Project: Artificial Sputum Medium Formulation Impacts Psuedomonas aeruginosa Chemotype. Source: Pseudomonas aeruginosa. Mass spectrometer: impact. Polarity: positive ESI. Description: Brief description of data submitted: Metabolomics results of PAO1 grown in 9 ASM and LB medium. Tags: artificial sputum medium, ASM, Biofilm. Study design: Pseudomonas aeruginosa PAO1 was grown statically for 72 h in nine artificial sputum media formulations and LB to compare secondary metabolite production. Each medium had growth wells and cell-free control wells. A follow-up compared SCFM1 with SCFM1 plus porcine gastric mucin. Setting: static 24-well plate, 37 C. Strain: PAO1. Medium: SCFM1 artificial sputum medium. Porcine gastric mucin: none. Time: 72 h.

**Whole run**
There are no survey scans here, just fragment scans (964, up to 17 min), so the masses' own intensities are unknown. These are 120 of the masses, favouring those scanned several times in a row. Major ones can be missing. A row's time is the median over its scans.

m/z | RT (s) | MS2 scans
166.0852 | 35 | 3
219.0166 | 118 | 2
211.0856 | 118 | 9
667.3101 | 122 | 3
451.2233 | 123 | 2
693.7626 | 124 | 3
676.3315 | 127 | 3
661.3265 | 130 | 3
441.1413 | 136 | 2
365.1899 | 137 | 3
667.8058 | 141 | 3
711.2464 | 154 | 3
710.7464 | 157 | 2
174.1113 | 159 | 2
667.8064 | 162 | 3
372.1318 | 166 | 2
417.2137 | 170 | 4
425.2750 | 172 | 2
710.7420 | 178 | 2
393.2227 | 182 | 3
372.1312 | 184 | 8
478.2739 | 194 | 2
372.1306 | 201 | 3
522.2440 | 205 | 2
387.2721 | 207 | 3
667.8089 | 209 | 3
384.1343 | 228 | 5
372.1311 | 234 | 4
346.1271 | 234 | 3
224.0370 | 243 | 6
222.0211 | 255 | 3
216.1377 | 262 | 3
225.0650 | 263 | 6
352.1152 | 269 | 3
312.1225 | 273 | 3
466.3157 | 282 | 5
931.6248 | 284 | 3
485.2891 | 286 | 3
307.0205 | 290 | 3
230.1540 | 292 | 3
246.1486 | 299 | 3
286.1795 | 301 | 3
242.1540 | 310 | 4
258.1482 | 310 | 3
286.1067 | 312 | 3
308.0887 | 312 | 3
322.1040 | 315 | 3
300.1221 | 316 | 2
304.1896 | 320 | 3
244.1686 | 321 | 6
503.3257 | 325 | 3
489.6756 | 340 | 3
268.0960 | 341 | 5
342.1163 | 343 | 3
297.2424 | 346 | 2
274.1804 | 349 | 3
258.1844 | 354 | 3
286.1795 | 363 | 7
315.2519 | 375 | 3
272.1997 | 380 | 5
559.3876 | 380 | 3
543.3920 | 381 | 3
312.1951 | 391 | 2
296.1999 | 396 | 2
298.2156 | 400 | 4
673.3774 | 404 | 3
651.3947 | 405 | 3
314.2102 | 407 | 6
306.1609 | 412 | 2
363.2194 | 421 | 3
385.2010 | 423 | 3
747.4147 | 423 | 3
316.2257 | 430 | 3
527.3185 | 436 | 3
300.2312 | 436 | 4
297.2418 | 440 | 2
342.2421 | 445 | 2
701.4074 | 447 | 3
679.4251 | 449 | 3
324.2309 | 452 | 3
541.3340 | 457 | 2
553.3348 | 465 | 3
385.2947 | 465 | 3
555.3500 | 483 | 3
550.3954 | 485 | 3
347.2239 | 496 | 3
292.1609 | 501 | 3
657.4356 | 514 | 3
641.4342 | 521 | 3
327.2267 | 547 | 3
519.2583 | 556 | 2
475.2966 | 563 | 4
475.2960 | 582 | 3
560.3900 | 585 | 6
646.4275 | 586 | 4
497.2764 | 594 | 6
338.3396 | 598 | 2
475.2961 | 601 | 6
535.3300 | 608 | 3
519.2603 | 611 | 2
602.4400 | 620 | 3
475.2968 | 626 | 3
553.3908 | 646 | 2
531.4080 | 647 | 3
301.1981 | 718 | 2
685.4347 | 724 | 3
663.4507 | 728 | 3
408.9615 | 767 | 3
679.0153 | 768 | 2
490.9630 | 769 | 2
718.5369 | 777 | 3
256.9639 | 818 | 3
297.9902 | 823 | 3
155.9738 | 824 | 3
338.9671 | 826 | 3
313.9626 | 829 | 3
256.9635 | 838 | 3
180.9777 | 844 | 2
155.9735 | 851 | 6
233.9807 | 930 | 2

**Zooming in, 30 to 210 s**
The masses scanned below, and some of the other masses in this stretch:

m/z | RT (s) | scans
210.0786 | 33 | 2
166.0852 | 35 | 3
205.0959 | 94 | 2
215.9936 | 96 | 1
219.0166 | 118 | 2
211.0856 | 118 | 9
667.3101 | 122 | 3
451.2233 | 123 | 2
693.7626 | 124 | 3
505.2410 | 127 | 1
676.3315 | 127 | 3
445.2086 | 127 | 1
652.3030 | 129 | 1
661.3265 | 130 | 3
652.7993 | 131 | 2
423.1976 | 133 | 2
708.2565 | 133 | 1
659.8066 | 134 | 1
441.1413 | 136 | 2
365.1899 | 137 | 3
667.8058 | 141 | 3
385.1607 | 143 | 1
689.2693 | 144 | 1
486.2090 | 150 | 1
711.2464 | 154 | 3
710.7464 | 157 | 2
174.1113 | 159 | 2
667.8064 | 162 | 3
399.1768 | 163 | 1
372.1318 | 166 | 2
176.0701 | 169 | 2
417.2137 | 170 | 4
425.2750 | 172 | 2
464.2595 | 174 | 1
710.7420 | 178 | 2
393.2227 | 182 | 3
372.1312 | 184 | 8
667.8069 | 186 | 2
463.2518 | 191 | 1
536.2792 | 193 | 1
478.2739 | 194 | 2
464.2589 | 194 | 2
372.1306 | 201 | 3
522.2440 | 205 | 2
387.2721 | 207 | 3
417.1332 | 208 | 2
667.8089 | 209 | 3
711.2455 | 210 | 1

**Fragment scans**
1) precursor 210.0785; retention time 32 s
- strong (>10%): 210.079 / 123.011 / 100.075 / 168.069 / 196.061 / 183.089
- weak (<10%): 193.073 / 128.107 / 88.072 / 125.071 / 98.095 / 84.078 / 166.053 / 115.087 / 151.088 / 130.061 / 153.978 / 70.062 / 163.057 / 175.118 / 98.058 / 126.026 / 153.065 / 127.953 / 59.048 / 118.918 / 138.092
3[N-Morpholino]propane sulfonic acid, O=S(=O)(O)CCCN1CCOCC1 or a close isomer (C7H15NO4S, [M+H]+). Likely class: Oxazinanes.
Candidates for C7H15NO4S [M+H]+, with the chance of each: 0.45 3[N-Morpholino]propane sulfonic acid, O=S(=O)(O)CCCN1CCOCC1 | 0.55 other
Fragment ions: 59.048 C3H7O+ | 98.058 C5H8NO+ | 98.095 C6H12N+ | 100.075 C5H10NO+ | 123.011 C3H7O3S+ (C4H9NO lost) | 128.107 C7H14NO+ (H2O3S lost) | 166.053 C5H12NO3S+ (C2H4O lost) | 168.069 C5H14NO3S+ (C2H2O lost) | 196.061 C6H14NO4S+ (CH2 lost) | 210.079 C7H16NO4S+ (precursor)

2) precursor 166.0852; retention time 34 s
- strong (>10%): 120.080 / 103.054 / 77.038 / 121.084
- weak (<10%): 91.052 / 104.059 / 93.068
[M+H]+ of C9H11NO2: Phenylalanine, NC(Cc1ccccc1)C(=O)O. Likely class: Carboxylic acids and derivatives.
Candidates for C9H11NO2 [M+H]+, with the chance of each: 0.92 Phenylalanine, NC(Cc1ccccc1)C(=O)O | 0.08 other
Fragment ions: 77.038 C6H5+ phenyl | 91.052 C7H7+ benzyl/tropylium | 103.054 C8H7+ (CH5NO2 lost) | 120.080 C8H10N+ phenylalanine immonium

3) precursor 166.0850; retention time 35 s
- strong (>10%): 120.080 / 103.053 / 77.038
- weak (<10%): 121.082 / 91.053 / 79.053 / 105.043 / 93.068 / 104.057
C9H11NO2, seen as [M+H]+. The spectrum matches Phenylalanine, OC(=O)C(N)Cc1ccccc1 (MSI level 2). (Organic acids and derivatives > Carboxylic acids and derivatives).
Fragment ions: 77.038 C6H5+ phenyl | 79.053 C6H7+ (C3H5NO2 lost) | 91.053 C7H7+ benzyl/tropylium | 93.068 C7H9+ (C2H3NO2 lost) | 103.053 C8H7+ (CH5NO2 lost) | 120.080 C8H10N+ phenylalanine immonium

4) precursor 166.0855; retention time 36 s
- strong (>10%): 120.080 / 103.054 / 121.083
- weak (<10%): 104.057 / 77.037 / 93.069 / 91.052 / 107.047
Phenylalanine, C9H11NO2, [M+H]+, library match (level 2). SMILES NC(Cc1ccccc1)C(=O)O.
Fragment ions: 91.052 C7H7+ benzyl/tropylium | 93.069 C7H9+ (C2H3NO2 lost) | 103.054 C8H7+ (CH5NO2 lost) | 120.080 C8H10N+ phenylalanine immonium

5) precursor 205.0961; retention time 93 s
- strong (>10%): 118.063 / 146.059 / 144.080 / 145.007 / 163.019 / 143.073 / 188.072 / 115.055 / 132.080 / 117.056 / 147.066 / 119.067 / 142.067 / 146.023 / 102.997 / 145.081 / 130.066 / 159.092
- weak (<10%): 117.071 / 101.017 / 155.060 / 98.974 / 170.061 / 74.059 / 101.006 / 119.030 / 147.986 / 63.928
[M+H]+ of C11H12N2O2. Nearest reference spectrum Tryptophan, NC(Cc1c[nH]c2ccccc12)C(=O)O; the fit is partial, so an isomer is as likely.
Fragment ions: 115.055 C9H7+ (C2H6N2O2 lost) | 118.063 C8H8N+ (C3H5NO2 lost) | 130.066 C9H8N+ (C2H5NO2 lost) | 132.080 C9H10N+ (C2H3NO2 lost) | 144.080 C10H10N+ (CH3NO2 lost) | 146.059 C9H8NO+ (C2H5NO lost) | 159.092 C10H11N2+ (CH2O2 lost)

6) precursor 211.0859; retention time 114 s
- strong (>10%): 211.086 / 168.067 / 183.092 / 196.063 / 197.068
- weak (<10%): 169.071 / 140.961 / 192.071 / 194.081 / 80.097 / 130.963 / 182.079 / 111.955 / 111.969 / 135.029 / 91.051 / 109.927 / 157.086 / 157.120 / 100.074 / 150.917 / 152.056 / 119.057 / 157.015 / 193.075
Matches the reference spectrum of Pyocyanin. Formula C13H10N2O, ion [M+H]+, structure Cn1c2cccc(=O)c-2nc2ccccc21. No standard was run, so an isomer is possible.
Fragment ions: 183.092 C12H11N2+ (CO lost) | 211.086 C13H11N2O+ (precursor)

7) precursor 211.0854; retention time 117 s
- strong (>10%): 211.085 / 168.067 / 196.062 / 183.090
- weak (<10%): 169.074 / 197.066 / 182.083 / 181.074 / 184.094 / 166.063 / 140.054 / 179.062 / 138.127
Pyocyanin, C13H10N2O, [M+H]+, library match (level 2). SMILES Cn1c2cccc(=O)c-2nc2ccccc21 A positional isomer or stereoisomer could give the same spectrum. Compound class: Organoheterocyclic compounds / Diazanaphthalenes.
Fragment ions: 169.074 C11H9N2+ (C2H2O lost) | 181.074 C12H9N2+ (CH2O lost) | 183.090 C12H11N2+ (CO lost) | 211.085 C13H11N2O+ (precursor)

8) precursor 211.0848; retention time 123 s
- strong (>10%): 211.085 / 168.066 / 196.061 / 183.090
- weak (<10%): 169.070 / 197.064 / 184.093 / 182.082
Pyocyanin, C13H10N2O, [M+H]+, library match (level 2). SMILES Cn1c2cccc(=O)c-2nc2ccccc21 No standard was run, so an isomer is possible. (Organoheterocyclic compounds / Diazanaphthalenes).
Fragment ions: 183.090 C12H11N2+ (CO lost) | 211.085 C13H11N2O+ (precursor)

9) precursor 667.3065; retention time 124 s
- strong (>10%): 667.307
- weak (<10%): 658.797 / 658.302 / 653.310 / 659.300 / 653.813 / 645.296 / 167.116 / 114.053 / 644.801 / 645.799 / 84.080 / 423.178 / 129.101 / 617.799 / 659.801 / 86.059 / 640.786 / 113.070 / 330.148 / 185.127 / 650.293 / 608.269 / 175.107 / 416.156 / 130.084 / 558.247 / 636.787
Small ions: 86.059 C4H8NO+, 84.080 C5H10N+.

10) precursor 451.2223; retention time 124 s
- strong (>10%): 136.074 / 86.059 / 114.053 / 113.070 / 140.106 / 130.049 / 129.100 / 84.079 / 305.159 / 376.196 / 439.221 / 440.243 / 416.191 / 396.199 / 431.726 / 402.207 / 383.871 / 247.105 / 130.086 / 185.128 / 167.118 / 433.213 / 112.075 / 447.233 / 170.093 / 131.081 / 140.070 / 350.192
Tentative formulas, best first: C26H31N2O5+ 0.44. Mass differences fit H2O to 433.213. Small ions: 86.059 C4H8NO+, 84.079 C5H10N+.

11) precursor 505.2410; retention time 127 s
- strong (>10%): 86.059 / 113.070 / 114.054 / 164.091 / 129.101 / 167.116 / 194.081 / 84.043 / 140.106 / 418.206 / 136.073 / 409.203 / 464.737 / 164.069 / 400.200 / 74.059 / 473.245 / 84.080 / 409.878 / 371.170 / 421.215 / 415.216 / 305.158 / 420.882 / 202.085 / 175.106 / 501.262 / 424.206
Small ions: 86.059 C4H8NO+, 84.080 C5H10N+, 74.059 C3H8NO+.

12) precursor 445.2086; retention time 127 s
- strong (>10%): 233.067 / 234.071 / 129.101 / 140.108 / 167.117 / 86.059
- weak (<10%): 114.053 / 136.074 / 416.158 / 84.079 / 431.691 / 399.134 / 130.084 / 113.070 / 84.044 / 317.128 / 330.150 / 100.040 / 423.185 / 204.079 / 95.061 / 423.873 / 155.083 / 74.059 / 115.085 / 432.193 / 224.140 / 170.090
Best ion formula, uncertain: C20H30N4NaO6+. Another ion of the same compound would help confirm this.
Fragment ions: 84.044 C4H6NO+ | 84.079 C5H10N+ | 86.059 C4H8NO+ | 95.061 C5H7N2+ | 100.040 C4H6NO2+ | 113.070 C5H9N2O+ | 129.101 C6H13N2O+ | 130.084 C6H12NO2+ | 140.108 C8H14NO+ | 167.117 C9H15N2O+

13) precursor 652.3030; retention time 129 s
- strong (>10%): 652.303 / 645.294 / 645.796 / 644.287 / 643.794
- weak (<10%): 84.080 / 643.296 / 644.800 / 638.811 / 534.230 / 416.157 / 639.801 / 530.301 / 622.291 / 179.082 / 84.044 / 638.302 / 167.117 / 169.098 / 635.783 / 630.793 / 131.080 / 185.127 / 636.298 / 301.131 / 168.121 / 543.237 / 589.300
Mass differences fit CH2O to 622.291. Small ions: 84.080 C5H10N+, 84.044 C4H6NO+.

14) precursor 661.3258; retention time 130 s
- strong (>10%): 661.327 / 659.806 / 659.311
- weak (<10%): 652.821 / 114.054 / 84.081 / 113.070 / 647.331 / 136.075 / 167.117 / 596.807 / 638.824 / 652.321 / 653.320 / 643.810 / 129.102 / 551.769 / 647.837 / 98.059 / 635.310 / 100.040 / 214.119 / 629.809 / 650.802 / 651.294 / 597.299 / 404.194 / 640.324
Small ions: 100.040 C4H6NO2+, 84.081 C5H10N+.

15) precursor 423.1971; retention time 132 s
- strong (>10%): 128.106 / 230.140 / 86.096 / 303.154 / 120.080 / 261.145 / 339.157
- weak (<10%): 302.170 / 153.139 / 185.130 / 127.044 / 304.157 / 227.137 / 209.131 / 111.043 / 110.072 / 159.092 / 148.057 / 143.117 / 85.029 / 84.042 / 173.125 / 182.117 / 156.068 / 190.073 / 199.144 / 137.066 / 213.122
C17H31N2O10+; most likely C17H30N2O10 as [M+H]+. No structure assigned. A better scan would help confirm this.
Candidates for C17H30N2O10 [M+H]+, with the chance of each: 0.12 N-Fructosyl isoleucylglutamate, CCC(C)C(NCC1(O)OCC(O)C(O)C1O)C(=O)NC(CCC(=O)O)C(=O)O | 0.88 other
Fragment ions: 84.042 C4H6NO+ | 85.029 C4H5O2+ | 86.096 C5H12N+ | 111.043 C6H7O2+ | 120.080 C8H10N+ | 128.106 C7H14NO+ | 143.117 C7H15N2O+ | 153.139 C9H17N2+ | 159.092 C10H11N2+ | 182.117 C10H16NO2+ | 185.130 C14H17+ | 199.144 C10H19N2O2+ | 209.131 C16H17+ | 213.122 C10H17N2O3+ | 227.137 C11H19N2O3+ | 261.145 C11H21N2O5+ | 303.154 C13H23N2O6+

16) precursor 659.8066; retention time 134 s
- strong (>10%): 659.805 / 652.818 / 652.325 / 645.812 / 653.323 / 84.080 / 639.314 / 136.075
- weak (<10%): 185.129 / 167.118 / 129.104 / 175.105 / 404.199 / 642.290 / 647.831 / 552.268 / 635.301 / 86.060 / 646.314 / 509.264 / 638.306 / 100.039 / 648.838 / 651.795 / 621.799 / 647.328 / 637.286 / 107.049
Small ions: 167.118 C9H15N2O+, 86.060 C4H8NO+, 84.080 C5H10N+.

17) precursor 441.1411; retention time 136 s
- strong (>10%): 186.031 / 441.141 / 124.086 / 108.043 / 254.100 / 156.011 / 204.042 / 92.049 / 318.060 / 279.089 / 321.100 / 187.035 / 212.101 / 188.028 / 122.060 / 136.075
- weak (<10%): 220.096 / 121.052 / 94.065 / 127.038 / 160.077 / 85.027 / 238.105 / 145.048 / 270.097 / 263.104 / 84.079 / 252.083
[M+H]+ of C18H24N4O7S, probably Cc1cc(C)nc(NS(=O)(=O)c2ccc(NC3OC(CO)C(O)C(O)C3O)cc2)n1. Likely class: Benzene and substituted derivatives.
Candidates for C18H24N4O7S [M+H]+, with the chance of each: 0.76 Cc1cc(C)nc(NS(=O)(=O)c2ccc(NC3OC(CO)C(O)C(O)C3O)cc2)n1 | 0.24 other
Fragment ions: 84.079 C5H10N+ | 85.027 C4H5O2+ | 92.049 C6H6N+ | 94.065 C6H8N+ | 108.043 C6H6NO+ | 122.060 C7H8NO+ | 124.086 C6H10N3+ | 127.038 C6H7O3+ | 136.075 C8H10NO+ | 156.011 C6H6NO2S+ | 212.101 C9H14N3O3+ | 220.096 C12H14NO3+ | 238.105 C12H16NO4+ | 263.104 C10H19N2O4S+ | 279.089 C12H15N4O2S+ | 441.141 C18H25N4O7S+ (precursor)

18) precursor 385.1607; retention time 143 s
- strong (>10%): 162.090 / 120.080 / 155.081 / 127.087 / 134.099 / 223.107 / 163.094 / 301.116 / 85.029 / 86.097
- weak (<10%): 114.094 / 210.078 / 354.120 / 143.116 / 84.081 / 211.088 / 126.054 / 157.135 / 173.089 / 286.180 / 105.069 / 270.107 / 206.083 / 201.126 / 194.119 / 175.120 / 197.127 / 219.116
Best ion formula, uncertain: C17H25N2O8+. The call may need more than this one scan.
Fragment ions: 84.081 C5H10N+ | 85.029 C4H5O2+ | 86.097 C5H12N+ | 105.069 C8H9+ | 120.080 C8H10N+ | 126.054 C6H8NO2+ | 127.087 C6H11N2O+ | 143.116 C7H15N2O+ | 155.081 C7H11N2O2+ | 162.090 C10H12NO+ | 197.127 C10H17N2O2+ | 201.126 C14H17O+ | 223.107 C11H15N2O3+ | 301.116 C16H17N2O4+

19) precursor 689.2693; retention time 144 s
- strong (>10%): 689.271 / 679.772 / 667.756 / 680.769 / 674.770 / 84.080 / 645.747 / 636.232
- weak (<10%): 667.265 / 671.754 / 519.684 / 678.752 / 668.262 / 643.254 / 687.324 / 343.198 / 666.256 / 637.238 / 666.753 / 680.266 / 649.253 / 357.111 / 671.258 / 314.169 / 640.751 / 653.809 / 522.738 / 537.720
Mass differences fit H2O to 671.258. Small ions: 84.080 C5H10N+.

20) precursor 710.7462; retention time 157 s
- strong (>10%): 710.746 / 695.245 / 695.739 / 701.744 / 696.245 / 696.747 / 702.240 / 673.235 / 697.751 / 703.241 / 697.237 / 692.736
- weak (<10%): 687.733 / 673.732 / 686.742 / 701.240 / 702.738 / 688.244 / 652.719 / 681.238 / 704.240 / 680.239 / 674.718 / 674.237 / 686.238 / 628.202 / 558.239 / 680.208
Mass differences fit H2O to 692.736.

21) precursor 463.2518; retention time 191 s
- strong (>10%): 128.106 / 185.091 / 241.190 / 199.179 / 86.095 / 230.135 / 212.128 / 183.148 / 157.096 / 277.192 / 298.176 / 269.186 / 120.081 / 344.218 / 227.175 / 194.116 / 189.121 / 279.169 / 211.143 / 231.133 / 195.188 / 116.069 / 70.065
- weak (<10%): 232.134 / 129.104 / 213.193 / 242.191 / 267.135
Tentative formulas, best first: C23H35N4O6+ 0.21. Small ions: 116.069 C5H10NO2+, 86.095 C5H12N+, 70.065 C4H8N+.

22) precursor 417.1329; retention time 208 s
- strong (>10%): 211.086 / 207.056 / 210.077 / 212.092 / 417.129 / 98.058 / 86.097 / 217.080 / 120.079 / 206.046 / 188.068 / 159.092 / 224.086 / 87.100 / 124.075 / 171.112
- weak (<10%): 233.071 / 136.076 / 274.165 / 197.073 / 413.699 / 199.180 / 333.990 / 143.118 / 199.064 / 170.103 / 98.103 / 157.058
Small ions: 143.118 C7H15N2O+, 86.097 C5H12N+.

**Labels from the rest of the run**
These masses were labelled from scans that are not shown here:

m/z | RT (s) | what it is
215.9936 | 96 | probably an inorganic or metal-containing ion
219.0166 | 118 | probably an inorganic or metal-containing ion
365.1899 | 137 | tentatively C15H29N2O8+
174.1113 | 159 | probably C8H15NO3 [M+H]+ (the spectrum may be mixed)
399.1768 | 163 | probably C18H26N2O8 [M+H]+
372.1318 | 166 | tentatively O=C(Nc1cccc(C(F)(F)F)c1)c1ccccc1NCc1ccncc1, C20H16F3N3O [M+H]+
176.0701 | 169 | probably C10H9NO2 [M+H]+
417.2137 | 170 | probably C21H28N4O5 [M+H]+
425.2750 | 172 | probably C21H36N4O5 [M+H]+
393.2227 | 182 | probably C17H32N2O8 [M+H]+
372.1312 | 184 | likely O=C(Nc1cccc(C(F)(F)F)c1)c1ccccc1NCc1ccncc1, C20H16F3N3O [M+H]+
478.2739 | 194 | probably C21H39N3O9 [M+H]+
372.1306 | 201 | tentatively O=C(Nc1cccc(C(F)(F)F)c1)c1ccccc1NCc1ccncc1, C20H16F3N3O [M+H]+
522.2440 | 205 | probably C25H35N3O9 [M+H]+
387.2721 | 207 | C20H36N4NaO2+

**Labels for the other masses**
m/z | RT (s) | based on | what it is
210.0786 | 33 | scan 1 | 3[N-Morpholino]propane sulfonic acid or an isomer, C7H15NO4S [M+H]+, usually a lab contaminant
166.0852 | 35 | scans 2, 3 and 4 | Phenylalanine, C9H11NO2 [M+H]+
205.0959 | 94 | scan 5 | tentatively Tryptophan or an isomer, C11H12N2O2 [M+H]+
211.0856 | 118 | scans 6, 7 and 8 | putatively Pyocyanin, C13H10N2O [M+H]+
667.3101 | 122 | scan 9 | not assigned
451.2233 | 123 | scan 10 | not assigned
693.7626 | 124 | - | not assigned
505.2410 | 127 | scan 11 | not assigned
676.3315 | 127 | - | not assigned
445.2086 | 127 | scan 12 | tentatively C20H30N4NaO6+
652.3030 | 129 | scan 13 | not assigned
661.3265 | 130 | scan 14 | not assigned
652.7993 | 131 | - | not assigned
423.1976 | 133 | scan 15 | probably C17H30N2O10 [M+H]+
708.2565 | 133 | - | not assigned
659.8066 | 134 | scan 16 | not assigned
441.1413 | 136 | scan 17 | likely Cc1cc(C)nc(NS(=O)(=O)c2ccc(NC3OC(CO)C(O)C(O)C3O)cc2)n1, C18H24N4O7S [M+H]+
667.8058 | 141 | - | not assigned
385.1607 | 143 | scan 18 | tentatively C17H25N2O8+
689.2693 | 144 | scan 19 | not assigned
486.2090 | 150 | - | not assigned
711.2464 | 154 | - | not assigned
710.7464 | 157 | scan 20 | not assigned
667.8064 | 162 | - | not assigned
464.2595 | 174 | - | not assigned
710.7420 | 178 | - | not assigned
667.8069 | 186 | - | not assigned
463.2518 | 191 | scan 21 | not assigned
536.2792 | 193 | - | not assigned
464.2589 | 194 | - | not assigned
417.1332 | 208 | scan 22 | not assigned
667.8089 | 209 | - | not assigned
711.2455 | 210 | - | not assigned